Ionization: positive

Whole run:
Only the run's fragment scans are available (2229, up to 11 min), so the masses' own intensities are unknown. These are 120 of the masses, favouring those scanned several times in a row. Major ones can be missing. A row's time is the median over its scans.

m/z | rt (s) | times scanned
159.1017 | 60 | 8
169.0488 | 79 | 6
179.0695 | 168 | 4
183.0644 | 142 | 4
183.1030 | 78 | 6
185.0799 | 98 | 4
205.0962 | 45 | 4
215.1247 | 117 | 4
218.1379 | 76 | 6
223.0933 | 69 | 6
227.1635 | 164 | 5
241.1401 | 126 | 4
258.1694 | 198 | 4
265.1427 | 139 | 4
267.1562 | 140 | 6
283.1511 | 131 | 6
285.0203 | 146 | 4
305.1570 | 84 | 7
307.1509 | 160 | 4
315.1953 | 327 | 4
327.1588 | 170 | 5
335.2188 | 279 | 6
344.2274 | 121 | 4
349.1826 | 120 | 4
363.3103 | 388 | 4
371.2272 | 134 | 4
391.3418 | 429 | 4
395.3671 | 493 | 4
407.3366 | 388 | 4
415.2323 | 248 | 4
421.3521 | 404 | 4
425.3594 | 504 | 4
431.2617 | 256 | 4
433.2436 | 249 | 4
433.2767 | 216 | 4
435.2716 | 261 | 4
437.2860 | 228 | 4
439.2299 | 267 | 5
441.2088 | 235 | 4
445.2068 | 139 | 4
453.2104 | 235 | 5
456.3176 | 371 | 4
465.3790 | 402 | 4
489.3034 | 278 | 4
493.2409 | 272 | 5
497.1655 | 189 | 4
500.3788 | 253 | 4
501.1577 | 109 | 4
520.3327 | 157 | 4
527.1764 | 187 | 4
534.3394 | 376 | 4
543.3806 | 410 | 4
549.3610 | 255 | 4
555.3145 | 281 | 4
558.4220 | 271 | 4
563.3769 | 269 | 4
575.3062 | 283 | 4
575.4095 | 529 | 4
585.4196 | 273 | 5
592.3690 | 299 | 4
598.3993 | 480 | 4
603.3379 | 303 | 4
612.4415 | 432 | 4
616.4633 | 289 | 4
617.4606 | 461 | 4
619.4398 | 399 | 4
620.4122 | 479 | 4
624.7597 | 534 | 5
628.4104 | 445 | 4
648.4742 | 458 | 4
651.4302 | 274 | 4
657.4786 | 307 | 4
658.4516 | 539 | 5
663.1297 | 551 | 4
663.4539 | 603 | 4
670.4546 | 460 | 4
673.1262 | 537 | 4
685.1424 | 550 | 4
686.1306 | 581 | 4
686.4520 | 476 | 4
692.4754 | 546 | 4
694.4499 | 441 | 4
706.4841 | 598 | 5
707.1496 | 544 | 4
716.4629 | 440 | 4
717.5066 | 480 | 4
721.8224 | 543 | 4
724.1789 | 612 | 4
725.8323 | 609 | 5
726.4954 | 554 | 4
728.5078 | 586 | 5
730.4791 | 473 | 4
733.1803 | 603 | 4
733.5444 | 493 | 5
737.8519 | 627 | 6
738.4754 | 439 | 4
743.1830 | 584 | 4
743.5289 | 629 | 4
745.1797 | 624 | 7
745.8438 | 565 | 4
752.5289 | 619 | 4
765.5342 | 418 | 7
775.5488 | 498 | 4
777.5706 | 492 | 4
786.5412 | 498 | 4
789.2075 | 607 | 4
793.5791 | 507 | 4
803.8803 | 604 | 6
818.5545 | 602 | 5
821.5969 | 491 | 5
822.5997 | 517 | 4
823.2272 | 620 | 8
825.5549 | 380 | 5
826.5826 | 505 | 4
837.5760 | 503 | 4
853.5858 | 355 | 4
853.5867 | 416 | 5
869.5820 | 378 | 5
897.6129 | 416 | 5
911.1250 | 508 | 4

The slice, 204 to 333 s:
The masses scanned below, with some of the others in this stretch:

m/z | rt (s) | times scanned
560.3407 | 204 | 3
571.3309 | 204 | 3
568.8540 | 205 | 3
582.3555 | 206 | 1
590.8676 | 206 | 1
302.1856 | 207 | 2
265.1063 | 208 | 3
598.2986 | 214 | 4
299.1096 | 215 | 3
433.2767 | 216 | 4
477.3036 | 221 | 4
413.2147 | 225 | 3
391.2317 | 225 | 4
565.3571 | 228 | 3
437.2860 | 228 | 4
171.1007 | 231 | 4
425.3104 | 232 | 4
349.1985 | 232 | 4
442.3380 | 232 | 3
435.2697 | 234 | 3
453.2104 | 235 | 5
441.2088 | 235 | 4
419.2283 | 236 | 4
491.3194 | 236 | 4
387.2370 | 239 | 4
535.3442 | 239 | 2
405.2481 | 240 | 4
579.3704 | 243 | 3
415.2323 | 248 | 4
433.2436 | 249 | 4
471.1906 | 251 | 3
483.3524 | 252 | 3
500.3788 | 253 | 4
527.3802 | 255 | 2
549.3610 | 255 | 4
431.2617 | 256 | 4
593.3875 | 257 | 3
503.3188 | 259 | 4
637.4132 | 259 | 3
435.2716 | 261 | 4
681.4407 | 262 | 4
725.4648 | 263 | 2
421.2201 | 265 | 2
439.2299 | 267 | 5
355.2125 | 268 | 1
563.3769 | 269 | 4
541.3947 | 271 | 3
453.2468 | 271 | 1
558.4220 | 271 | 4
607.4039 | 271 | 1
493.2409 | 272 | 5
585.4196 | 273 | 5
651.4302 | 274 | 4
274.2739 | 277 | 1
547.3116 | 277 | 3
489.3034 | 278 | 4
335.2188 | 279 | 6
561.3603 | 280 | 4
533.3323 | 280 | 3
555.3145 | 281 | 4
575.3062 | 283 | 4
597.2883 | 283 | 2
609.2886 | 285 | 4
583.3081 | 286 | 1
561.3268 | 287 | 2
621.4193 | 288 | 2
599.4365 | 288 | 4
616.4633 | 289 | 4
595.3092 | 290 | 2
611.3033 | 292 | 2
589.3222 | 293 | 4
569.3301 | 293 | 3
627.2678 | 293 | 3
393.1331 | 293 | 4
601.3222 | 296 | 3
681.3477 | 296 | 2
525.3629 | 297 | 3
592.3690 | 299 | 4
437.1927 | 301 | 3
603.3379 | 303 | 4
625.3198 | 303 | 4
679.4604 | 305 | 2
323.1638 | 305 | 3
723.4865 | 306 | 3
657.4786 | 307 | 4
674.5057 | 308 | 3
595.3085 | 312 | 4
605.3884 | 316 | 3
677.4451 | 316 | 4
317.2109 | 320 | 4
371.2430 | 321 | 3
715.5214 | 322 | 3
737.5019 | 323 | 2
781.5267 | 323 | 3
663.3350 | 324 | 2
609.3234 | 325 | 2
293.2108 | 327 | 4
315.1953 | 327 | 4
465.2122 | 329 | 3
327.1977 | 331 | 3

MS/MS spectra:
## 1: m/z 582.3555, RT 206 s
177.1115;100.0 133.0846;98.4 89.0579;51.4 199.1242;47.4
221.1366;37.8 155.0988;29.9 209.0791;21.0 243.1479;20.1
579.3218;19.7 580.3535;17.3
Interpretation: No confident match or formula.

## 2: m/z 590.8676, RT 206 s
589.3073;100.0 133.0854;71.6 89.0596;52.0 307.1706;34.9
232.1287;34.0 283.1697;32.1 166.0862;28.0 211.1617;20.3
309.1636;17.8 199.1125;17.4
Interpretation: Fragments with one fitting formula: 89.0596 C4H9O2+.

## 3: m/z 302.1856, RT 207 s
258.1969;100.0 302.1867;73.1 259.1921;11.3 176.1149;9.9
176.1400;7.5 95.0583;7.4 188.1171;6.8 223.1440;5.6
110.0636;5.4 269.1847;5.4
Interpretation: Ion formula probably C17H24N3O2+.
Fragment ions: 176.1400: C7H18N3O2+; 188.1171: C11H14N3+; 223.1440: C12H19N2O2+ loss of C5H5N; 258.1969: C16H24N3+ loss of CO2; 302.1867: C17H24N3O2+ (precursor)

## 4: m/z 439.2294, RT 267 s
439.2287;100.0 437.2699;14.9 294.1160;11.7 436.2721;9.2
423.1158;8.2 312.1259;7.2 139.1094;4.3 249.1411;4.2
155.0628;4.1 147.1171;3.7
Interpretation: Fragments with one fitting formula: 147.1171 C11H15+.

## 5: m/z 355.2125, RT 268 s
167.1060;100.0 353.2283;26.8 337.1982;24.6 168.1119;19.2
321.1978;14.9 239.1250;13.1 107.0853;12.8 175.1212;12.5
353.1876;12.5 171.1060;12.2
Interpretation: Ion formula probably C19H31O6+. This scan alone may not settle the call.

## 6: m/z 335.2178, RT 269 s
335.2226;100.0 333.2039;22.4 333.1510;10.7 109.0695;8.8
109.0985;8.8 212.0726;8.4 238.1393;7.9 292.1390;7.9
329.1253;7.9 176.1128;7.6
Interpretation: Not annotated.

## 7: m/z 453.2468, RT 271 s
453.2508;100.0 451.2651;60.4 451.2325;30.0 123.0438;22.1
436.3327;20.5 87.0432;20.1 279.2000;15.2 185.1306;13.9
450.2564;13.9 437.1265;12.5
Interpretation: Fragments with one fitting formula: 123.0438 C7H7O2+, 87.0432 C4H7O2+.

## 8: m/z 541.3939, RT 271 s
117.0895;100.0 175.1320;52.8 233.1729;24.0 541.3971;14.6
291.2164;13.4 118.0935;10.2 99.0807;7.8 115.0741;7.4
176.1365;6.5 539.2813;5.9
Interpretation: Ion formula C27H57O10+; adduct and structure open. This scan alone may not settle the call.

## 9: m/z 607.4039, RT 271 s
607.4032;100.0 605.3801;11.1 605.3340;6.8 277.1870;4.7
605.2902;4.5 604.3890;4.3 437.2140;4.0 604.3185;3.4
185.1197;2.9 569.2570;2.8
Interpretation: Ion formula probably C29H60NaO11+. This ion alone may not settle the call.

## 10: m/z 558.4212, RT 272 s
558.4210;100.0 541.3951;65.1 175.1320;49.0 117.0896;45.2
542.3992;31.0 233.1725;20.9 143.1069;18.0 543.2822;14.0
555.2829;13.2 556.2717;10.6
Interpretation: Ion formula probably C27H60NO10+.

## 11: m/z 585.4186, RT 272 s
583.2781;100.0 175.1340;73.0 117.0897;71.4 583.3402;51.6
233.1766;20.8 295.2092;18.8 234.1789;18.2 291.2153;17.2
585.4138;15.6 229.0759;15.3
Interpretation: Ion formula probably C29H61O11+. This scan alone may not settle the call. Much of the strong signal is not assigned to this ion.

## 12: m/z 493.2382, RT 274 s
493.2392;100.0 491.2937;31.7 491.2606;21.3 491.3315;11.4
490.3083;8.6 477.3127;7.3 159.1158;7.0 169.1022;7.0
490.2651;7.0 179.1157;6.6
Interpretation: Ion formula probably C24H38NaO9+. This ion alone may not settle the call.

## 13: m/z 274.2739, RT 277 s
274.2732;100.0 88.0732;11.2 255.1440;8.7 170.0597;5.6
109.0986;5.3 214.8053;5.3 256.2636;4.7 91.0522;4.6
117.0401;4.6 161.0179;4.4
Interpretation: Ion formula probably C16H36NO2+.

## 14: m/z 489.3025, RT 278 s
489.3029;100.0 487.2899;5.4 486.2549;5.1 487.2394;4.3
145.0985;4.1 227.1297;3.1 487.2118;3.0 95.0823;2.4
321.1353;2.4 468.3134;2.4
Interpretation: Ion formula probably C23H46NaO9+. This ion alone may not settle the call.

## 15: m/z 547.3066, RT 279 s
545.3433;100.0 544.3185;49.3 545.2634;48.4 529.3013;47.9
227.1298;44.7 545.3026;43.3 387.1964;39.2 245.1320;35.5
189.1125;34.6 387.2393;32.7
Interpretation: Ion formula probably C26H47N2O8S+. The call may need more than this one scan.

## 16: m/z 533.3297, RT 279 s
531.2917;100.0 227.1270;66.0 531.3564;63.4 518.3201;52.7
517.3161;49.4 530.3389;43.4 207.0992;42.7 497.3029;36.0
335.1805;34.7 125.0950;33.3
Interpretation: Ion formula probably C27H49O10+. This scan alone may not settle the call.

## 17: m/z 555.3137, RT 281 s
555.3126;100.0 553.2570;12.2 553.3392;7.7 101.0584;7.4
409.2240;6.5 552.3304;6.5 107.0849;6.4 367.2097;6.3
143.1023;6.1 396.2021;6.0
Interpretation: Ion formula probably C27H48NaO10+. This ion alone may not settle the call.

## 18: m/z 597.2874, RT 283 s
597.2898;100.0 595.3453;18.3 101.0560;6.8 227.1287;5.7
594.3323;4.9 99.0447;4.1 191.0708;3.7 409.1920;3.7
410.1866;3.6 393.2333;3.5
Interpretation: Ion formula probably C28H46NaO12+. This scan alone may not settle the call.

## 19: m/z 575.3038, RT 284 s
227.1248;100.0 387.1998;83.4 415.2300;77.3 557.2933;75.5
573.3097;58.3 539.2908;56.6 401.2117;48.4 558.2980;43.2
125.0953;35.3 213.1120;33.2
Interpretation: Ion formula probably C28H47O12+. This scan alone may not settle the call.

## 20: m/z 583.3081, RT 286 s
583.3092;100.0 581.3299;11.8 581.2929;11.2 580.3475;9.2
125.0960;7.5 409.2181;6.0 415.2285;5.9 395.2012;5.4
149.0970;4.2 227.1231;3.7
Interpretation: Ion formula C28H48NaO11+; adduct and structure open. This ion alone may not settle the call.

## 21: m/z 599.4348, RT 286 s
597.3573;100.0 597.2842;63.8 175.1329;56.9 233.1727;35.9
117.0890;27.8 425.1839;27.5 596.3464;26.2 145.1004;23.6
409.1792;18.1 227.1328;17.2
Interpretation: Ion formula C30H63O11+; adduct and structure open. This scan alone may not settle the call. Much of the strong signal is not assigned to this ion.

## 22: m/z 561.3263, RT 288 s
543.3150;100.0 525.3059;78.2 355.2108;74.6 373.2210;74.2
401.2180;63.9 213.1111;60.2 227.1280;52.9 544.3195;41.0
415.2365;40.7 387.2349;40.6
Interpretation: Ion formula probably C28H49O11+.
Fragment ions: 213.1111: C11H17O4+; 227.1280: C12H19O4+; 355.2108: C19H31O6+; 373.2210: C19H33O7+; 401.2180: C20H33O8+; 525.3059: C28H45O9+ loss of 2 H2O; 543.3150: C28H47O10+ loss of H2O

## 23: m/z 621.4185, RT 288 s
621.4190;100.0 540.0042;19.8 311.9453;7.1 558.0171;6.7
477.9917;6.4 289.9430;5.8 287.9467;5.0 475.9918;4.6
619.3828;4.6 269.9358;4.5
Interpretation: Ion formula C30H62NaO11+; adduct and structure open. This ion alone may not settle the call.

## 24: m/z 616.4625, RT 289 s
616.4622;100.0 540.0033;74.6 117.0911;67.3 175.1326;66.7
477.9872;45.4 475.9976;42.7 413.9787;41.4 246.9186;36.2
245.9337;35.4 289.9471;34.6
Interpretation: Ion formula C30H66NO11+; adduct and structure open. This scan alone may not settle the call. Much of the strong signal is not assigned to this ion.

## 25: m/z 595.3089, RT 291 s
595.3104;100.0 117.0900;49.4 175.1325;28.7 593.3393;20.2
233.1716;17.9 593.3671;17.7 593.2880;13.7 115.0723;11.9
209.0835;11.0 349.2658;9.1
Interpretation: Ion formula probably C29H48NaO11+. This ion alone may not settle the call.

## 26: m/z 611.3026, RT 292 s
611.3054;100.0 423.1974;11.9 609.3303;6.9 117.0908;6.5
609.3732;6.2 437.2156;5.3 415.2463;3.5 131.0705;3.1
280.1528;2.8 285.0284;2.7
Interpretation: Ion formula probably C29H48NaO12+.
Fragment ions: 117.0908: C6H13O2+; 131.0705: C6H11O3+; 415.2463: C23H36NaO5+; 423.1974: C20H32NaO8+; 611.3054: C29H48NaO12+ (precursor)

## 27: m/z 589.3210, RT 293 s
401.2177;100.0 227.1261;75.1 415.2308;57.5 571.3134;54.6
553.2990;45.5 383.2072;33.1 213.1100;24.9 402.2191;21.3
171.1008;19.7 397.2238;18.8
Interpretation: Ion formula probably C29H49O12+.
Fragment ions: 171.1008: C9H15O3+; 383.2072: C20H31O7+; 401.2177: C20H33O8+; 415.2308: C21H35O8+; 553.2990: C29H45O10+ loss of 2 H2O

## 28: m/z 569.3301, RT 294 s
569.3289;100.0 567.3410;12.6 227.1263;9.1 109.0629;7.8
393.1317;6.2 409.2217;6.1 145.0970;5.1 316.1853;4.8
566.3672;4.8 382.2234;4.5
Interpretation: Ion formula probably C30H49O10+. This scan alone may not settle the call.

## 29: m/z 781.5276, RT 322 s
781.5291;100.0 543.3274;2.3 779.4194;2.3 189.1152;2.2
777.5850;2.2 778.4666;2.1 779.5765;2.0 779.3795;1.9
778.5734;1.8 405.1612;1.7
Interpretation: Ion formula probably C38H78NaO14+. This ion alone may not settle the call.

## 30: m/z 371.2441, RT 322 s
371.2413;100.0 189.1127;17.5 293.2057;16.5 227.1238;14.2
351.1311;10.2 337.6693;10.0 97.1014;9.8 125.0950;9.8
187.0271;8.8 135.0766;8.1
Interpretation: Ion formula probably C20H35O6+. This scan alone may not settle the call.

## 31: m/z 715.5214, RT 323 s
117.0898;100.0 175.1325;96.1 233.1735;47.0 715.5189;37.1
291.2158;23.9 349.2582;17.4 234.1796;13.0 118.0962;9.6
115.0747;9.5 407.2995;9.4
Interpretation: Likely PPG (12), CC(O)COC(C)COC(C)COC(C)COC(C)COC(C)COC(C)COC(C)COC(C)COC(C)COC(C)COC(C)CO (C36H74O13, [M+H]+).
Structure candidates for C36H74O13 [M+H]+, most likely first: PPG (12), CC(O)COC(C)COC(C)COC(C)COC(C)COC(C)COC(C)COC(C)COC(C)COC(C)COC(C)COC(C)CO, p=72%; not listed, p=28%
Fragment ions: 115.0747: C6H11O2+; 117.0898: C6H13O2+; 175.1325: C9H19O3+; 233.1735: C12H25O4+; 291.2158: C15H31O5+; 349.2582: C18H37O6+; 407.2995: C21H43O7+; 715.5189: C36H75O13+ (precursor)

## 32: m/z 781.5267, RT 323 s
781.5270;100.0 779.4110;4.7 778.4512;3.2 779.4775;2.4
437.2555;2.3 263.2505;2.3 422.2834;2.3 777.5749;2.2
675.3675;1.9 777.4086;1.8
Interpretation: Ion formula probably C38H78NaO14+. This ion alone may not settle the call.

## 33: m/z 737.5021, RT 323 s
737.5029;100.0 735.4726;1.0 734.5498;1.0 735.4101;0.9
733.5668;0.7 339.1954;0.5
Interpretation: Appears at about the same time as scan 31, and together they fit one molecule, C36H74O13, as [M+H]+ there and [M+Na]+ here. So this ion is probably C36H74NaO13+.

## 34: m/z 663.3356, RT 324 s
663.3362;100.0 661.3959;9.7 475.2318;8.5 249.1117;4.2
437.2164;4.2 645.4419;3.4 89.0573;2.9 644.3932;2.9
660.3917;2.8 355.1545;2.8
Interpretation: Ion formula probably C33H52NaO12+. This scan alone may not settle the call.

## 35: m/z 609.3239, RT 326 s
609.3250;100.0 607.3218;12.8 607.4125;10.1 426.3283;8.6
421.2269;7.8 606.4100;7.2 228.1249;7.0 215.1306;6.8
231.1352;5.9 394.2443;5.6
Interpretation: Ion formula probably C30H50NaO11+. This ion alone may not settle the call.

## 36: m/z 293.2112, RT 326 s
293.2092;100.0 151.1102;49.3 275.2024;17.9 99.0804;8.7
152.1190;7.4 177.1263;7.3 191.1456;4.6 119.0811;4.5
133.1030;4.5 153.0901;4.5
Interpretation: Ion formula probably C18H29O3+.

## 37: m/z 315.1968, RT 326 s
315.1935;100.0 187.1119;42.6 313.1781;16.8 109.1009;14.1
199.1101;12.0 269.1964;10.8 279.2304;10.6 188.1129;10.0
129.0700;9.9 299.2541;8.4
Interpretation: Ion formula C20H27O3+; adduct and structure open. This scan alone may not settle the call.

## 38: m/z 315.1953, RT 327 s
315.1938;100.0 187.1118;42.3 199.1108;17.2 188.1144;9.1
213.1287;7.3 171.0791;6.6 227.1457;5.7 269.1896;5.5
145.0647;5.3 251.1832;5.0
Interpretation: Tentatively CC(C)c1ccc2c(c1)C(=O)CC1C(C)(C(=O)O)CCCC21C or a related isomer (C20H26O3, [M+H]+). This scan alone may not settle the call.
Structure candidates for C20H26O3 [M+H]+, most likely first: CC(C)c1ccc2c(c1)C(=O)CC1C(C)(C(=O)O)CCCC21C, p=39%; not listed, p=61%
Fragment ions: 145.0647: C10H9O+; 171.0791: C12H11O+; 187.1118: C13H15O+; 199.1108: C14H15O+; 269.1896: C19H25O+ loss of CH2O2; 315.1938: C20H27O3+ (precursor)

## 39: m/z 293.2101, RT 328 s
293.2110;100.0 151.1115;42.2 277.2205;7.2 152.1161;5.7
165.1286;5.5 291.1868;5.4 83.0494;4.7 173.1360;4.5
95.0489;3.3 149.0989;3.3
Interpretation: Ion formula C18H29O3+; adduct and structure open. This scan alone may not settle the call.
Fragment ions: 83.0494: C5H7O+; 95.0489: C6H7O+; 151.1115: C10H15O+; 293.2110: C18H29O3+ (precursor)

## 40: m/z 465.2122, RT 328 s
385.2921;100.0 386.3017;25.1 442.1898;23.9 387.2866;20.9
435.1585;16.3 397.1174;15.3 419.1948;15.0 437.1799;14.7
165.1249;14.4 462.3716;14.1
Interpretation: Precursor loses C2H4 to 437.1799.

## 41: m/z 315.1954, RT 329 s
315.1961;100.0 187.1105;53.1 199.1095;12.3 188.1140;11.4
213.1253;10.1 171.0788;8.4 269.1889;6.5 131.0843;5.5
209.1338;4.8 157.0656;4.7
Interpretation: Tentatively CC(C)c1ccc2c(c1)C(=O)CC1C(C)(C(=O)O)CCCC21C or a related isomer (C20H26O3, [M+H]+). This scan alone may not settle the call.
Structure candidates for C20H26O3 [M+H]+, most likely first: CC(C)c1ccc2c(c1)C(=O)CC1C(C)(C(=O)O)CCCC21C, p=39%; not listed, p=61%
Fragment ions: 187.1105: C13H15O+; 269.1889: C19H25O+ loss of CH2O2; 315.1961: C20H27O3+ (precursor)

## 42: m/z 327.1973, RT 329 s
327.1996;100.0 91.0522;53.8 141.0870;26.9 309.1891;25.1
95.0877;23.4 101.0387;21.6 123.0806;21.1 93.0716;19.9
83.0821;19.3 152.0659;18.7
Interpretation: Ion formula probably C18H31O3S+. This scan alone may not settle the call. Much of the strong signal is not assigned to this ion.

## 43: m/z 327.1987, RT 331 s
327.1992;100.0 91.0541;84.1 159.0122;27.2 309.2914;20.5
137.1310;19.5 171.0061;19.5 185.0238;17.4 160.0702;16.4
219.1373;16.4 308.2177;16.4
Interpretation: Ion formula probably C18H31O3S+.

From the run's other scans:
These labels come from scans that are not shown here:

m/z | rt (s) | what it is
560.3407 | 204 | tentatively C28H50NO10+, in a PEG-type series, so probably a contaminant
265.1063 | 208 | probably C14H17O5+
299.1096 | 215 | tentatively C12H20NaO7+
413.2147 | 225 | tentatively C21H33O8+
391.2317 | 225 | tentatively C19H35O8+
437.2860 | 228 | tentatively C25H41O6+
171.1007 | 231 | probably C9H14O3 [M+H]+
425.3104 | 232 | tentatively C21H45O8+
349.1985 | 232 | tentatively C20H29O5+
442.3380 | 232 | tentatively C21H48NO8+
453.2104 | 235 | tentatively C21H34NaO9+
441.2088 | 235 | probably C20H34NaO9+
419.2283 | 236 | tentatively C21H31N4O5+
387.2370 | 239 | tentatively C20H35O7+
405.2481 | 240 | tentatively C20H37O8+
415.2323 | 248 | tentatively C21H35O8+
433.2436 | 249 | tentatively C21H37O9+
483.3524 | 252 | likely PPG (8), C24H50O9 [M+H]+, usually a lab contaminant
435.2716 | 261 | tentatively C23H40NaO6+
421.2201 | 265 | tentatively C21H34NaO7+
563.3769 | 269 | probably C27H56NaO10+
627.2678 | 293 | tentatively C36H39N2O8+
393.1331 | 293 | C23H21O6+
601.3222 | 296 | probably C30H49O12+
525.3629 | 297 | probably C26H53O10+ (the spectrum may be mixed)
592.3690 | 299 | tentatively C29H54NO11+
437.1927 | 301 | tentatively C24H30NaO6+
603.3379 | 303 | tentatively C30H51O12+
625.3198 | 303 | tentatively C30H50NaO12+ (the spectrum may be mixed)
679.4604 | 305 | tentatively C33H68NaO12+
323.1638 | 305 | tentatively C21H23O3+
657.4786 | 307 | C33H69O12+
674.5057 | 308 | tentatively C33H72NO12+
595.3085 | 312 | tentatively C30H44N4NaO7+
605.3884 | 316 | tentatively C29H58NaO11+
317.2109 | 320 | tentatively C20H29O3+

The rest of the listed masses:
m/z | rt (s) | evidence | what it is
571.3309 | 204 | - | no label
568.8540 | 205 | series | probably an ethoxylated polymer, in a series with steps of C2H4O
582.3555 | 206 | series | probably an ethoxylated polymer, in a series with steps of C2H4O
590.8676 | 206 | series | probably an ethoxylated polymer, in a series with steps of C2H4O
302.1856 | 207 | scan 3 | tentatively C17H24N3O2+
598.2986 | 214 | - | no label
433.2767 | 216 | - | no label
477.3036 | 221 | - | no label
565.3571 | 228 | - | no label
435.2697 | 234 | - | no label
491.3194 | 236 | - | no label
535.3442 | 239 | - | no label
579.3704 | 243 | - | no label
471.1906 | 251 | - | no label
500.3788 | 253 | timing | probably [M+NH4]+ of the molecule that gives 483.3524 (likely PPG (8)), usually a lab contaminant
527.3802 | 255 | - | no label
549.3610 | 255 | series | probably an ethoxylated polymer, in a series with steps of C2H4O
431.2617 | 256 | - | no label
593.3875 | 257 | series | probably an ethoxylated polymer, in a series with steps of C2H4O
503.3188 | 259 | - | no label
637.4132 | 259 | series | probably an ethoxylated polymer, in a series with steps of C2H4O
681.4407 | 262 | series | probably an ethoxylated polymer, in a series with steps of C2H4O
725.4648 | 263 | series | probably an ethoxylated polymer, in a series with steps of C2H4O
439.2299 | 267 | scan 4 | no label
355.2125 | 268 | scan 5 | tentatively C19H31O6+
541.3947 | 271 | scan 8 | probably C27H57O10+
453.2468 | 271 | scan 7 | no label
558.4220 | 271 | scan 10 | tentatively C27H60NO10+
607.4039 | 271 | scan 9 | tentatively C29H60NaO11+
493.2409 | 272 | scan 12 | tentatively C24H38NaO9+
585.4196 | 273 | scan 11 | tentatively C29H61O11+ (the spectrum may be mixed)
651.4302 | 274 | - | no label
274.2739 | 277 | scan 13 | tentatively C16H36NO2+
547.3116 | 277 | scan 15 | tentatively C26H47N2O8S+
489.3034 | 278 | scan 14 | tentatively C23H46NaO9+
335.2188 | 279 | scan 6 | no label
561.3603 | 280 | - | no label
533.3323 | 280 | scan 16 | tentatively C27H49O10+
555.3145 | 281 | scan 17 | tentatively C27H48NaO10+
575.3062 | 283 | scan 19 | tentatively C28H47O12+
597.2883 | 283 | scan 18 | tentatively C28H46NaO12+
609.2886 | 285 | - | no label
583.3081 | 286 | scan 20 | probably C28H48NaO11+
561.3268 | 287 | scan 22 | tentatively C28H49O11+
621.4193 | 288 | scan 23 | probably C30H62NaO11+
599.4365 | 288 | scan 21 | probably C30H63O11+ (the spectrum may be mixed)
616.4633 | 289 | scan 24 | probably C30H66NO11+ (the spectrum may be mixed)
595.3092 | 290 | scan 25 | tentatively C29H48NaO11+
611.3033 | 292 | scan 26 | tentatively C29H48NaO12+
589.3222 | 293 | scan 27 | tentatively C29H49O12+
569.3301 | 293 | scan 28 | tentatively C30H49O10+
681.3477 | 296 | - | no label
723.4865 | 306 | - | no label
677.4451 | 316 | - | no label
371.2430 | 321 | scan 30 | tentatively C20H35O6+
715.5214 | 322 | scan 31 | likely PPG (12), C36H74O13 [M+H]+, usually a lab contaminant
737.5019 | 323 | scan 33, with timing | probably [M+Na]+ of the molecule that gives 715.5214 (likely PPG (12)), usually a lab contaminant
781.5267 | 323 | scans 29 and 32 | tentatively C38H78NaO14+
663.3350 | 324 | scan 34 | tentatively C33H52NaO12+
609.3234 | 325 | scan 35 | tentatively C30H50NaO11+
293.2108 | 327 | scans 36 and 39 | tentatively C18H29O3+
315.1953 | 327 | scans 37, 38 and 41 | tentatively CC(C)c1ccc2c(c1)C(=O)CC1C(C)(C(=O)O)CCCC21C or an isomer, C20H26O3 [M+H]+
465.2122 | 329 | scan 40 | no label
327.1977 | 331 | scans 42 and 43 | tentatively C18H31O3S+ (the spectrum may be mixed)

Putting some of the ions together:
- At 252 s, 2 masses probably come from one molecule, likely PPG (8) (C24H50O9), usually a lab contaminant: 483.3524 [M+H]+ and 500.3788 [M+NH4]+.
- At 322 s, 2 masses probably come from one molecule, likely PPG (12) (C36H74O13), usually a lab contaminant: 715.5214 [M+H]+ and 737.5019 [M+Na]+.